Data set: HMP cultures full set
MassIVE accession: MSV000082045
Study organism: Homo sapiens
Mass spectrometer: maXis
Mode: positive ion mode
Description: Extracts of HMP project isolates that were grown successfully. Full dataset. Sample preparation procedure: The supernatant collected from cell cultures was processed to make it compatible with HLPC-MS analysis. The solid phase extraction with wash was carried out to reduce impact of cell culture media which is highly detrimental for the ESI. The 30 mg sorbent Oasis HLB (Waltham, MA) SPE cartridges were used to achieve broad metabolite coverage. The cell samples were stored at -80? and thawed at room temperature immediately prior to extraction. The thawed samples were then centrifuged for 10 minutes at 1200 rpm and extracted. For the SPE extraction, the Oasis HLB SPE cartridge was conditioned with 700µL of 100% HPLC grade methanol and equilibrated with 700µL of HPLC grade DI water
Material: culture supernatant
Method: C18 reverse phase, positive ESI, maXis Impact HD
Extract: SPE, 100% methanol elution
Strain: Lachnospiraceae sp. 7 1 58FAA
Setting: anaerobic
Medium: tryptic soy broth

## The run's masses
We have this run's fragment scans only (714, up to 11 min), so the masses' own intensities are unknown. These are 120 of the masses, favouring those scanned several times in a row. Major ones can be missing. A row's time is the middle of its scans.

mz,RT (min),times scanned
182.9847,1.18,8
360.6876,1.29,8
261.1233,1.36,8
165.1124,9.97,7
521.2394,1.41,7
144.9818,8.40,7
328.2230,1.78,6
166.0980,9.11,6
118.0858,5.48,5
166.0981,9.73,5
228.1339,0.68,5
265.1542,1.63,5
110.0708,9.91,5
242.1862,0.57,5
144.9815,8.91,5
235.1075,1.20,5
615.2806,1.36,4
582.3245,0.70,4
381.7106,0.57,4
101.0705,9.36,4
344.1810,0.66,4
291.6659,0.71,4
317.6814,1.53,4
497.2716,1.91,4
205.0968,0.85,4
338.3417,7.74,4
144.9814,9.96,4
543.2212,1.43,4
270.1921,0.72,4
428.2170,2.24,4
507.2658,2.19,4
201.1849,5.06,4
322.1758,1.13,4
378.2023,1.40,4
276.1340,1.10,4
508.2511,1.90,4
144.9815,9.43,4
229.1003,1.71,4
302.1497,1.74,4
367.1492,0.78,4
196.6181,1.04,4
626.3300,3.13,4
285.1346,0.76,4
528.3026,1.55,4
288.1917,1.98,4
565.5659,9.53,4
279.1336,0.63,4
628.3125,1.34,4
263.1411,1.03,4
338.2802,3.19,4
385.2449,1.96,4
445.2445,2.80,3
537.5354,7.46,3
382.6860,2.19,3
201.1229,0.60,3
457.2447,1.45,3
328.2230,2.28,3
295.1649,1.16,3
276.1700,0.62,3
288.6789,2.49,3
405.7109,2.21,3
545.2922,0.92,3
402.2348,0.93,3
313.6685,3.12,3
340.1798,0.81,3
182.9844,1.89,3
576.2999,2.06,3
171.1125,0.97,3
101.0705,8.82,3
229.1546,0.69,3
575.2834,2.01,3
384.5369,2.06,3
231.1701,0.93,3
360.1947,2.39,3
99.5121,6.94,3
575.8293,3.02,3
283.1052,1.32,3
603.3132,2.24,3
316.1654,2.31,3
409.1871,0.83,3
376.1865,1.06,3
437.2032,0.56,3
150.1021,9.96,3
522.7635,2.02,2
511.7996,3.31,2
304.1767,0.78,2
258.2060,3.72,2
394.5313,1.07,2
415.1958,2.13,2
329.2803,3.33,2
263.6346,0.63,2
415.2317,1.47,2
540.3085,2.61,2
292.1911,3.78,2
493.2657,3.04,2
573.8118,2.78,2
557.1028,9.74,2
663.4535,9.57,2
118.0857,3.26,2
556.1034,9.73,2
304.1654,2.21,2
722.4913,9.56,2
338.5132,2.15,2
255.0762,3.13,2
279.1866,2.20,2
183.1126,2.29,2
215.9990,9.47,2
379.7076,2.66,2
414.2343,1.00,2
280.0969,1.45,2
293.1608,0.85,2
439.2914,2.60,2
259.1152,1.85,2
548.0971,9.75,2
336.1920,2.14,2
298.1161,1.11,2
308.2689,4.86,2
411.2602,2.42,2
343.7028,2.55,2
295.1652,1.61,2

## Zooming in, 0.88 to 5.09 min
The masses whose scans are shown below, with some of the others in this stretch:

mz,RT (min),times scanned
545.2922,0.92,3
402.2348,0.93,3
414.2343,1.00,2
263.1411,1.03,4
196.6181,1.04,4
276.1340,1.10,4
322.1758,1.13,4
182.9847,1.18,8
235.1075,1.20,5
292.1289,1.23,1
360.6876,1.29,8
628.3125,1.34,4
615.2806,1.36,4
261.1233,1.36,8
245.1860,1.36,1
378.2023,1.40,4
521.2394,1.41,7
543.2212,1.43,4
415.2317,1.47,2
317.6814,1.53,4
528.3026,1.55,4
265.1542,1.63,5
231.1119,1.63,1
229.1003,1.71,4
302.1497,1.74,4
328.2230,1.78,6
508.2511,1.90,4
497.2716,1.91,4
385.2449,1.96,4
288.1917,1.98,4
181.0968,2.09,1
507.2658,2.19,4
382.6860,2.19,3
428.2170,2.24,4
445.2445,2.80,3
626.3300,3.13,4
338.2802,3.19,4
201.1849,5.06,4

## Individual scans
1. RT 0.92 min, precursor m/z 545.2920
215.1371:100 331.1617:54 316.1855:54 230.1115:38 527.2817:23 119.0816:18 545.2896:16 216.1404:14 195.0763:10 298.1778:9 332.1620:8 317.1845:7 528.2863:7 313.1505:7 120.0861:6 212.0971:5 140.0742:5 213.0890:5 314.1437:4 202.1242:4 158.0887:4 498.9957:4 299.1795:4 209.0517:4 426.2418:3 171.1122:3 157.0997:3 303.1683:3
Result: Likely formula C23H40N6O9 ([M+H]+, ion C23H41N6O9+). Class: Carboxylic acids and derivatives.
Assigned peaks:
119.0816: C4H11N2O2+
195.0763: C9H11N2O3+
316.1855: C14H26N3O5+
317.1845: C18H25N2O3+
527.2817: C23H39N6O8+ (H2O lost)
545.2896: precursor
Ranked candidates for C23H40N6O9 [M+H]+:
CC(C)C(NC(=O)C1CCCN1C(=O)C(NC(=O)C(CCC(N)=O)NC(=O)C(N)C(C)O)C(C)O)C(=O)O (in silico) 22%
something else 78%

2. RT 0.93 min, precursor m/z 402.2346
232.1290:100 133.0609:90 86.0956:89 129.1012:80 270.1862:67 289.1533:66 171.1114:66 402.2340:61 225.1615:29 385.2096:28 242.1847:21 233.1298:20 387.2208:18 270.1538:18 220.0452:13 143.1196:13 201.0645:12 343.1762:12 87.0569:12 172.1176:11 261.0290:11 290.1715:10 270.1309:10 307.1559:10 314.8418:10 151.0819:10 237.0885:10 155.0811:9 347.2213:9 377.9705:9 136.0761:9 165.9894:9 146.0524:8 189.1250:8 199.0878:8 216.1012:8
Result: Likely formula C17H31N5O6 ([M+H]+, ion C17H32N5O6+).
Assigned peaks:
86.0956: C5H12N+
129.1012: C6H13N2O+
133.0609: C4H9N2O3+
136.0761: C8H10NO+
155.0811: C7H11N2O2+
171.1114: C8H15N2O2+
201.0645: C11H9N2O2+
216.1012: C13H14NO2+
220.0452: C8H6N5O3+
232.1290: C9H18N3O4+ (C8H14N2O2 lost)
242.1847: C12H24N3O2+ (C5H8N2O4 lost)
270.1538: C11H20N5O3+ (C6H12O3 lost)
289.1533: C16H21N2O3+
385.2096: C17H29N4O6+ (NH3 lost)
402.2340: precursor
Ranked candidates for C17H31N5O6 [M+H]+:
CCC(C)C(N)C(=O)NCC(=O)NC(C(=O)NC(CC(N)=O)C(=O)O)C(C)C (in silico) 9%
CC(C)CC(N)C(=O)NCC(=O)NC(C(=O)NC(CC(N)=O)C(=O)O)C(C)C (in silico) 7%
something else 84%

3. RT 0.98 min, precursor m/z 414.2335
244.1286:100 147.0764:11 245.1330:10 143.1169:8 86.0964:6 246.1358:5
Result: Likely formula C18H31N5O6 ([M+H]+, ion C18H32N5O6+). Class: Polypeptides.
Assigned peaks:
86.0964: C5H12N+
143.1169: C7H15N2O+
147.0764: C5H11N2O3+
244.1286: C10H18N3O4+ (C8H14N2O2 lost)
Ranked candidates for C18H31N5O6 [M+H]+:
CCC(C)C(NC(=O)CN)C(=O)N1CCCC1C(=O)NC(CCC(N)=O)C(=O)O (in silico) 11%
CC(C)CC(NC(=O)CN)C(=O)N1CCCC1C(=O)NC(CCC(N)=O)C(=O)O (in silico) 5%
something else 84%

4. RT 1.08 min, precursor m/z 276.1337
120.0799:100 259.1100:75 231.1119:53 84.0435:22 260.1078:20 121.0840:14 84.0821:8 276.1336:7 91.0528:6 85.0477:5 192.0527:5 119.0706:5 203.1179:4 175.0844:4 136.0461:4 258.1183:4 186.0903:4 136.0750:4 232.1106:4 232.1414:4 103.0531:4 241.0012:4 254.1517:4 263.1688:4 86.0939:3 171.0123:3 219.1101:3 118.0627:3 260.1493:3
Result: The ion is C14H18N3O3+. Class: Carboxylic acids and derivatives.
Assigned peaks:
84.0435: C4H6NO+ (C10H12N2O2 lost)
91.0528: C7H7+ (C7H11N3O3 lost)
119.0706: C5H11O3+ (C9H7N3 lost)
120.0799: C8H10N+ (C6H8N2O3 lost)
203.1179: C12H15N2O+ (C2H3NO2 lost)
231.1119: C13H15N2O2+ (CH3NO lost)
276.1336: precursor

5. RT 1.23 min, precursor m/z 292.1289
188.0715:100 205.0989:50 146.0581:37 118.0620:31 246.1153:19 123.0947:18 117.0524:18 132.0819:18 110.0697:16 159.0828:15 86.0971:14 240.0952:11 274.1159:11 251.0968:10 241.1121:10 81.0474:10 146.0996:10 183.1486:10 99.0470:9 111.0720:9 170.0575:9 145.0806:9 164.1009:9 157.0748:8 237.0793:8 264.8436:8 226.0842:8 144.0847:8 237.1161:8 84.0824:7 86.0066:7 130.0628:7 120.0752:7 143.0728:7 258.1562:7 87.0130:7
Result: Likely formula C14H17N3O4 ([M+H]+, ion C14H18N3O4+). Class: Carboxylic acids and derivatives.
Assigned peaks:
86.0971: C5H12N+
110.0697: C5H8N3+ (C9H10O4 lost)
120.0752: C3H10N3O2+ (C11H8O2 lost)
157.0748: C10H9N2+ (C4H9NO4 lost)
188.0715: C11H10NO2+ (C3H8N2O2 lost)
274.1159: C14H16N3O3+ (H2O lost)
Ranked candidates for C14H17N3O4 [M+H]+:
NC(CO)C(=O)NC(Cc1c[nH]c2ccccc12)C(=O)O 31%
NC(COC(=O)C(N)Cc1c[nH]c2ccccc12)C(=O)O 14%
something else 55%

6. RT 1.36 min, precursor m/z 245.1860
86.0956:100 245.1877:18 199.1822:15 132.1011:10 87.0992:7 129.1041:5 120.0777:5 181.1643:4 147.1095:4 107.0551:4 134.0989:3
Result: Likely formula C12H24N2O3 ([M+H]+, ion C12H25N2O3+). Class: Carboxylic acids and derivatives.
Assigned peaks:
86.0956: C5H12N+ (C7H13NO3 lost)
132.1011: C6H14NO2+ (C6H11NO lost)
245.1877: precursor
Ranked candidates for C12H24N2O3 [M+H]+:
Leucylleucine, CC(C)CC(N)C(=O)NC(CC(C)C)C(=O)O 22%
H-Leu-Ile-OH, CCC(C)C(NC(=O)C(N)CC(C)C)C(=O)O 14%
H-Ile-Leu-OH, CCC(C)C(N)C(=O)NC(CC(C)C)C(=O)O 6%
something else 58%

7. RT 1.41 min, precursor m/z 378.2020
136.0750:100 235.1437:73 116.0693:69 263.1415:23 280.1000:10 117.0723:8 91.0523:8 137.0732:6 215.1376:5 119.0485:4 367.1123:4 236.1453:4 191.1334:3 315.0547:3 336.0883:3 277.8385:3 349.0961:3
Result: Likely formula C19H27N3O5 ([M+H]+, ion C19H28N3O5+). Class: Carboxylic acids and derivatives.
Assigned peaks:
116.0693: C5H10NO2+
119.0485: C8H7O+
136.0750: C8H10NO+
215.1376: C10H19N2O3+ (C9H9NO2 lost)
235.1437: C13H19N2O2+ (C6H9NO3 lost)
263.1415: C17H17N3+•
Ranked candidates for C19H27N3O5 [M+H]+:
Tyr-Val-Pro, CC(C)C(NC(=O)C(N)Cc1ccc(O)cc1)C(=O)N1CCCC1C(=O)O 14%
Val-Tyr-Pro, CC(C)C(N)C(=O)NC(Cc1ccc(O)cc1)C(=O)N1CCCC1C(=O)O 7%
something else 79%

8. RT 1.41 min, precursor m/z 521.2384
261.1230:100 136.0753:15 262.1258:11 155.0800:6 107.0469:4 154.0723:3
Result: The ion is C28H33N4O6+. Class: Carboxylic acids and derivatives.
Assigned peaks:
136.0753: C8H10NO+
155.0800: C7H11N2O2+
261.1230: C14H17N2O3+

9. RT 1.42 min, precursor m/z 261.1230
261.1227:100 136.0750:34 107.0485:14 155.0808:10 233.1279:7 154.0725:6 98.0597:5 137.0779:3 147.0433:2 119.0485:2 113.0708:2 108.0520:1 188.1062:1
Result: [M+H]+ of C14H16N2O3. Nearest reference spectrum cyclo(tyrosyl-prolyl), O=C1C(Cc2ccc(O)cc2)N=C(O)C2CCCN12; the fit is partial, so an isomer is as likely. Compound class: Organic acids and derivatives > Carboxylic acids and derivatives.
Assigned peaks:
98.0597: C5H8NO+ (C9H9NO2 lost)
107.0485: C7H7O+ (C7H10N2O2 lost)
113.0708: C5H9N2O+ (C9H8O2 lost)
119.0485: C8H7O+ (C6H10N2O2 lost)
136.0750: C8H10NO+ (C6H7NO2 lost)
147.0433: C9H7O2+ (C5H10N2O lost)
154.0725: C7H10N2O2+•
155.0808: C7H11N2O2+ (C7H6O lost)
188.1062: C12H14NO+ (C2H3NO2 lost)
233.1279: C13H17N2O2+ (CO lost)
261.1227: precursor

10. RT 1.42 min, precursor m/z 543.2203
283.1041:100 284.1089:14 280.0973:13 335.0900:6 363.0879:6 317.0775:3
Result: Appears at about the same time as scan 9, and together they fit one molecule, C14H16N2O3, as [M+H]+ there and [2M+Na]+ here. The ion is then C28H32N4NaO6+.
Assigned peaks:
280.0973: C17H14NO3+
363.0879: C21H15O6+ (C7H17N4Na lost)

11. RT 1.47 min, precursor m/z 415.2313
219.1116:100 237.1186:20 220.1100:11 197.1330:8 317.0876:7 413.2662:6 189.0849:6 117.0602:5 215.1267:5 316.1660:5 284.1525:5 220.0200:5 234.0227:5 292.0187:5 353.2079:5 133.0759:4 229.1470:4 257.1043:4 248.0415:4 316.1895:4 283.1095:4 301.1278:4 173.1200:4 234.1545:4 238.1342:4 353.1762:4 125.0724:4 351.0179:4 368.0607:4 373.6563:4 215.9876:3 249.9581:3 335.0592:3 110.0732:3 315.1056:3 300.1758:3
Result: The ion is C20H32N4NaO4+. This ion alone may not settle the call.
Assigned peaks:
133.0759: C8H9N2+
189.0849: C5H14N2NaO4+
197.1330: C15H17+
219.1116: C12H15N2O2+ (C8H17N2NaO2 lost)
237.1186: C10H18N2NaO3+ (C10H14N2O lost)
316.1660: C17H22N3O3+

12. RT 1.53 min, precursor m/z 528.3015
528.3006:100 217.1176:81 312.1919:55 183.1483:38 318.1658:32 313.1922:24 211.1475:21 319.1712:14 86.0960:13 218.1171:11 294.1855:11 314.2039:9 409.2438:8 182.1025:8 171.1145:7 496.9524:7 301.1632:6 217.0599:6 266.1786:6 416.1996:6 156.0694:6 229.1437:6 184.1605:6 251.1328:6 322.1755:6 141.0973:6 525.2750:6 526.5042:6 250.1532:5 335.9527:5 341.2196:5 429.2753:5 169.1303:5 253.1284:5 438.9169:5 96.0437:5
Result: Likely formula C24H41N5O8 ([M+H]+, ion C24H42N5O8+). Class: Polypeptides.
Assigned peaks:
86.0960: C5H12N+
96.0437: C5H6NO+
183.1483: C10H19N2O+
211.1475: C16H19+
217.0599: C11H9N2O3+
217.1176: C9H17N2O4+
218.1171: C13H16NO2+
250.1532: C13H20N3O2+
251.1328: C8H19N4O5+
301.1632: C15H25O6+
312.1919: C15H26N3O4+
314.2039: C10H28N5O6+
318.1658: C13H24N3O6+
322.1755: C16H24N3O4+
409.2438: C20H33N4O5+ (C4H9NO3 lost)
416.1996: C18H30N3O8+ (C6H12N2 lost)
528.3006: precursor
Ranked candidates for C24H41N5O8 [M+H]+:
CCC(C)C(NC(=O)C1CCCN1)C(=O)NC(C(=O)N1CCCC1C(=O)NC(C(=O)O)C(C)O)C(C)O (in silico) 8%
CC(C)CC(NC(=O)C1CCCN1)C(=O)NC(C(=O)N1CCCC1C(=O)NC(C(=O)O)C(C)O)C(C)O (in silico) 5%
something else 87%

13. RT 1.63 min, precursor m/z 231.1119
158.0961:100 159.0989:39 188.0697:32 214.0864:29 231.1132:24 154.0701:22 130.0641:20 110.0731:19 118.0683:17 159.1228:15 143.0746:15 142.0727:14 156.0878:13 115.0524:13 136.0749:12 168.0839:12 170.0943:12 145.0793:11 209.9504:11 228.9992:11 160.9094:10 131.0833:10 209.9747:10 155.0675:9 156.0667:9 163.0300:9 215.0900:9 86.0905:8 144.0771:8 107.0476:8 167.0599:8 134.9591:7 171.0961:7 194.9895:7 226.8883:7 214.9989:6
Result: The ion is C13H15N2O2+.
Assigned peaks:
107.0476: C7H7O+ (C6H8N2O lost)
130.0641: C9H8N+ (C4H7NO2 lost)
136.0749: C8H10NO+ (C5H5NO lost)
158.0961: C11H12N+ (C2H3NO2 lost)
167.0599: C11H7N2+
188.0697: C11H10NO2+ (C2H5N lost)
214.0864: C13H12NO2+ (NH3 lost)
231.1132: precursor
Ranked candidates for C13H14N2O2 [M+H]+:
Tetrahydroharman-3-carboxylic acid, CC1NC(C(=O)O)Cc2c1[nH]c1ccccc21 20%
something else 80%

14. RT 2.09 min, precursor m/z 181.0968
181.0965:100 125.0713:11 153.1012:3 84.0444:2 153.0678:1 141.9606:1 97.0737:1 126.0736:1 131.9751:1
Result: The ion is C9H13N2O2+.
Assigned peaks:
84.0444: C4H6NO+ (C5H7NO lost)
125.0713: C6H9N2O+ (C3H4O lost)
153.1012: C8H13N2O+ (CO lost)
181.0965: precursor

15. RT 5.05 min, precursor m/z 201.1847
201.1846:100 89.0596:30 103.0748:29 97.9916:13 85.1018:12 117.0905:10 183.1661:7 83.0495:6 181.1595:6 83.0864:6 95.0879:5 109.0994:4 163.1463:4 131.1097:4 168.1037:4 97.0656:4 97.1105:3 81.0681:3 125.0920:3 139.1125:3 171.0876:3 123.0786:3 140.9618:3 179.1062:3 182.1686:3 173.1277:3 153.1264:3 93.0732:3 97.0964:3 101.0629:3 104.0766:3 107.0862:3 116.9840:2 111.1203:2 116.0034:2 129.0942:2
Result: The ion is C12H25O2+. Class: Fatty Acyls.
Assigned peaks:
83.0495: C5H7O+
83.0864: C6H11+ (C6H14O2 lost)
85.1018: C6H13+ (C6H12O2 lost)
97.0656: C6H9O+
103.0748: C5H11O2+ (C7H14 lost)
107.0862: C8H11+
117.0905: C6H13O2+ (C6H12 lost)
139.1125: C9H15O+
153.1264: C10H17O+
201.1846: precursor
Ranked candidates for C12H24O2 [M+H]+:
Dodecanoic acid, CCCCCCCCCCCC(=O)O 22%
Methyl undecanoate, CCCCCCCCCCC(=O)OC 12%
6,8-dimethyldecanoic acid, CCC(C)CC(C)CCCCC(=O)O 8%
Decyl acetate, CCCCCCCCCCOC(C)=O 6%
something else 52%

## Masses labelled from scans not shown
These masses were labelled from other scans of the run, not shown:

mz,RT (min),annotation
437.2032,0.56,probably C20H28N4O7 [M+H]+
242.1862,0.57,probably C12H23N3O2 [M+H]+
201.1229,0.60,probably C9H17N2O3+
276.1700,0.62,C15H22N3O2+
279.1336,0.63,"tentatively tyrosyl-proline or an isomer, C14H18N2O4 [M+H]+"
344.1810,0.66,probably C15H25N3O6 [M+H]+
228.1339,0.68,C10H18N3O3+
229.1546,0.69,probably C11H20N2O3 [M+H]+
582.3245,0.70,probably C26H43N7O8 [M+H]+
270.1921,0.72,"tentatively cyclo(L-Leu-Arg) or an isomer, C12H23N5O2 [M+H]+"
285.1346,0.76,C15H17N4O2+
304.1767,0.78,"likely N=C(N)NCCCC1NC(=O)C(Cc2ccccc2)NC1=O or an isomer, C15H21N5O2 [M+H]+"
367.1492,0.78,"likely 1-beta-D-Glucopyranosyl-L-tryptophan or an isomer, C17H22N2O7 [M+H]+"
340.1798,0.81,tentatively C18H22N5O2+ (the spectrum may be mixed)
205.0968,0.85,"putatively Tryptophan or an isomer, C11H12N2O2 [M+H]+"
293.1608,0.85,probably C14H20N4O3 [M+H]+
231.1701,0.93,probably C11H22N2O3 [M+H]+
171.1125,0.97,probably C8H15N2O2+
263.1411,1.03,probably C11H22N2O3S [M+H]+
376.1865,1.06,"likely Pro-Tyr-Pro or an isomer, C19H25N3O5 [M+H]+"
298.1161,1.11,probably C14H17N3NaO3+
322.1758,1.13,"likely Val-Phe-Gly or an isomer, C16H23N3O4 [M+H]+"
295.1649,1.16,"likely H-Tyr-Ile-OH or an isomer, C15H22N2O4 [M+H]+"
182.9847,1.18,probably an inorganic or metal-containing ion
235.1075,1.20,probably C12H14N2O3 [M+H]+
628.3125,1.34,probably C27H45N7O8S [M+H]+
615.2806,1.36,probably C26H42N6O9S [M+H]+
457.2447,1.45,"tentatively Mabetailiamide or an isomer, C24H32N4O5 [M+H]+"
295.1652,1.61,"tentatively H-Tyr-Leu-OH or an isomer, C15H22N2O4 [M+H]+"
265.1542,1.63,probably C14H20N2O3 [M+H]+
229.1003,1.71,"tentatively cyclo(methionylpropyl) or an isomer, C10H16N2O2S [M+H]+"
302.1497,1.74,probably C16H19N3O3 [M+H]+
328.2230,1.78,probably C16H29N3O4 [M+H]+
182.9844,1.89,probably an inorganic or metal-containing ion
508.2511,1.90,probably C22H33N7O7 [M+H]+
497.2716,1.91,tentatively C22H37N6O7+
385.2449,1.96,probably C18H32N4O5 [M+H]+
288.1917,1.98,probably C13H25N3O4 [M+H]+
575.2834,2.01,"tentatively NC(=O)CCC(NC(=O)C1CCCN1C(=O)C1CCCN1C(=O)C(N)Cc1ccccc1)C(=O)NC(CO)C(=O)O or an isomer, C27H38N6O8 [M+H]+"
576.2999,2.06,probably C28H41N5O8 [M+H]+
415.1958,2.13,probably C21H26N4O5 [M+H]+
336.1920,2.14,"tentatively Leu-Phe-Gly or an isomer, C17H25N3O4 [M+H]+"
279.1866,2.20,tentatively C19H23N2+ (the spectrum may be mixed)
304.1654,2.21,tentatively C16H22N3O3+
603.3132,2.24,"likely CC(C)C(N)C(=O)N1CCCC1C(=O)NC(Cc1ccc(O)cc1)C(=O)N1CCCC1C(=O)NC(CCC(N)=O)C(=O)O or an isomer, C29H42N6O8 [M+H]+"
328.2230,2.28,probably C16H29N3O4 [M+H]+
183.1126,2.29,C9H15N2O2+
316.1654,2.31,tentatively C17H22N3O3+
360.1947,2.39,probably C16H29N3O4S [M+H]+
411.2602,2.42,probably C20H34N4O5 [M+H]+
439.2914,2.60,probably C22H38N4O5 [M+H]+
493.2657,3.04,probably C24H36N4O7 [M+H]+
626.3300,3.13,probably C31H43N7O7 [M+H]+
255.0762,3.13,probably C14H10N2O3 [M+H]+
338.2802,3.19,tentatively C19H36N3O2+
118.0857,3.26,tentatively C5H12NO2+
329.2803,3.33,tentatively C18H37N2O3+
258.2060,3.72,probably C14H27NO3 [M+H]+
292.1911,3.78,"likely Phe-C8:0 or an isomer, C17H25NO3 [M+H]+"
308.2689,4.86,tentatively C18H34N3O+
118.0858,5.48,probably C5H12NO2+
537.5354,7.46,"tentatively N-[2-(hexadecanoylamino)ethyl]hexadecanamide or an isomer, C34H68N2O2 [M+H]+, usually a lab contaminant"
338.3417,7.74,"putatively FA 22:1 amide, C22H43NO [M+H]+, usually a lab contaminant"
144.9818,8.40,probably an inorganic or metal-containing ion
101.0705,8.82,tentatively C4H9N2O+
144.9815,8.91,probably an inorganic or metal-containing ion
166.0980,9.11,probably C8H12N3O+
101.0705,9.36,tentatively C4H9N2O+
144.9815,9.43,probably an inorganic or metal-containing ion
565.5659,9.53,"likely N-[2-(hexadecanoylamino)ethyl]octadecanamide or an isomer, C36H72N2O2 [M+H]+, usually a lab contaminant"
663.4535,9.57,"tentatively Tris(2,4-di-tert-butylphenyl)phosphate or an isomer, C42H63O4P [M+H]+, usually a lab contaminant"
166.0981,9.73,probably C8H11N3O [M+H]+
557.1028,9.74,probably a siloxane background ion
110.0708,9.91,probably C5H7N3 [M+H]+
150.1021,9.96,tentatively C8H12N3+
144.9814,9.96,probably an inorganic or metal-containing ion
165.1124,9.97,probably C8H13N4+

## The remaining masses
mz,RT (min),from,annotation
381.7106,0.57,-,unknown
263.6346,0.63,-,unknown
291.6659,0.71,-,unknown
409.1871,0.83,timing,probably [2M+H]+ of the molecule that gives 205.0968 (putatively Tryptophan or an isomer)
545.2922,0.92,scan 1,probably C23H40N6O9 [M+H]+
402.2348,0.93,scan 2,probably C17H31N5O6 [M+H]+
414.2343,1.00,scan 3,probably C18H31N5O6 [M+H]+
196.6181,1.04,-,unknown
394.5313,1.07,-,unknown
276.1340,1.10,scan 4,C14H18N3O3+
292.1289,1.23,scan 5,probably C14H17N3O4 [M+H]+
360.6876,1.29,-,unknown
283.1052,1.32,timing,probably [M+Na]+ of the molecule that gives 261.1233 (tentatively cyclo(tyrosyl-prolyl) or an isomer)
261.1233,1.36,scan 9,"tentatively cyclo(tyrosyl-prolyl) or an isomer, C14H16N2O3 [M+H]+"
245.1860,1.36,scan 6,probably C12H24N2O3 [M+H]+
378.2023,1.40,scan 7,probably C19H27N3O5 [M+H]+
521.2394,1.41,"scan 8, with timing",probably [2M+H]+ of the molecule that gives 261.1233 (tentatively cyclo(tyrosyl-prolyl) or an isomer)
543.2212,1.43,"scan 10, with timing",probably [2M+Na]+ of the molecule that gives 261.1233 (tentatively cyclo(tyrosyl-prolyl) or an isomer)
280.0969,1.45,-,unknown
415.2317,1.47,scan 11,probably C20H32N4NaO4+
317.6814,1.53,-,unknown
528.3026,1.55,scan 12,probably C24H41N5O8 [M+H]+
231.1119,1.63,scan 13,C13H15N2O2+
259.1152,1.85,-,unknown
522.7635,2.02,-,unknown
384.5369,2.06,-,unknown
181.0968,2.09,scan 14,C9H13N2O2+
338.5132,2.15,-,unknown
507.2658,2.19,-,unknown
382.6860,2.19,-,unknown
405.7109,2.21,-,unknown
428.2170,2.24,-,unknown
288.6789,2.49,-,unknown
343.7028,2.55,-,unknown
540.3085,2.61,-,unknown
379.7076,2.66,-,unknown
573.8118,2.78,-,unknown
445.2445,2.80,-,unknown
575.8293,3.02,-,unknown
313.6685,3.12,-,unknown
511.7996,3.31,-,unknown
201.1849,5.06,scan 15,C12H25O2+
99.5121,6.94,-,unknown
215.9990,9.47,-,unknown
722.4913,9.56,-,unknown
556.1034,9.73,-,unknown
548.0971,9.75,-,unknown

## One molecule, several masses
- At 0.85 min, 2 masses probably come from one molecule, putatively Tryptophan or an isomer (C11H12N2O2): 205.0968 [M+H]+ and 409.1871 [2M+H]+.
- At 1.36 min, 4 masses probably come from one molecule, tentatively cyclo(tyrosyl-prolyl) or an isomer (C14H16N2O3): 261.1233 [M+H]+, 283.1052 [M+Na]+, 521.2394 [2M+H]+ and 543.2212 [2M+Na]+.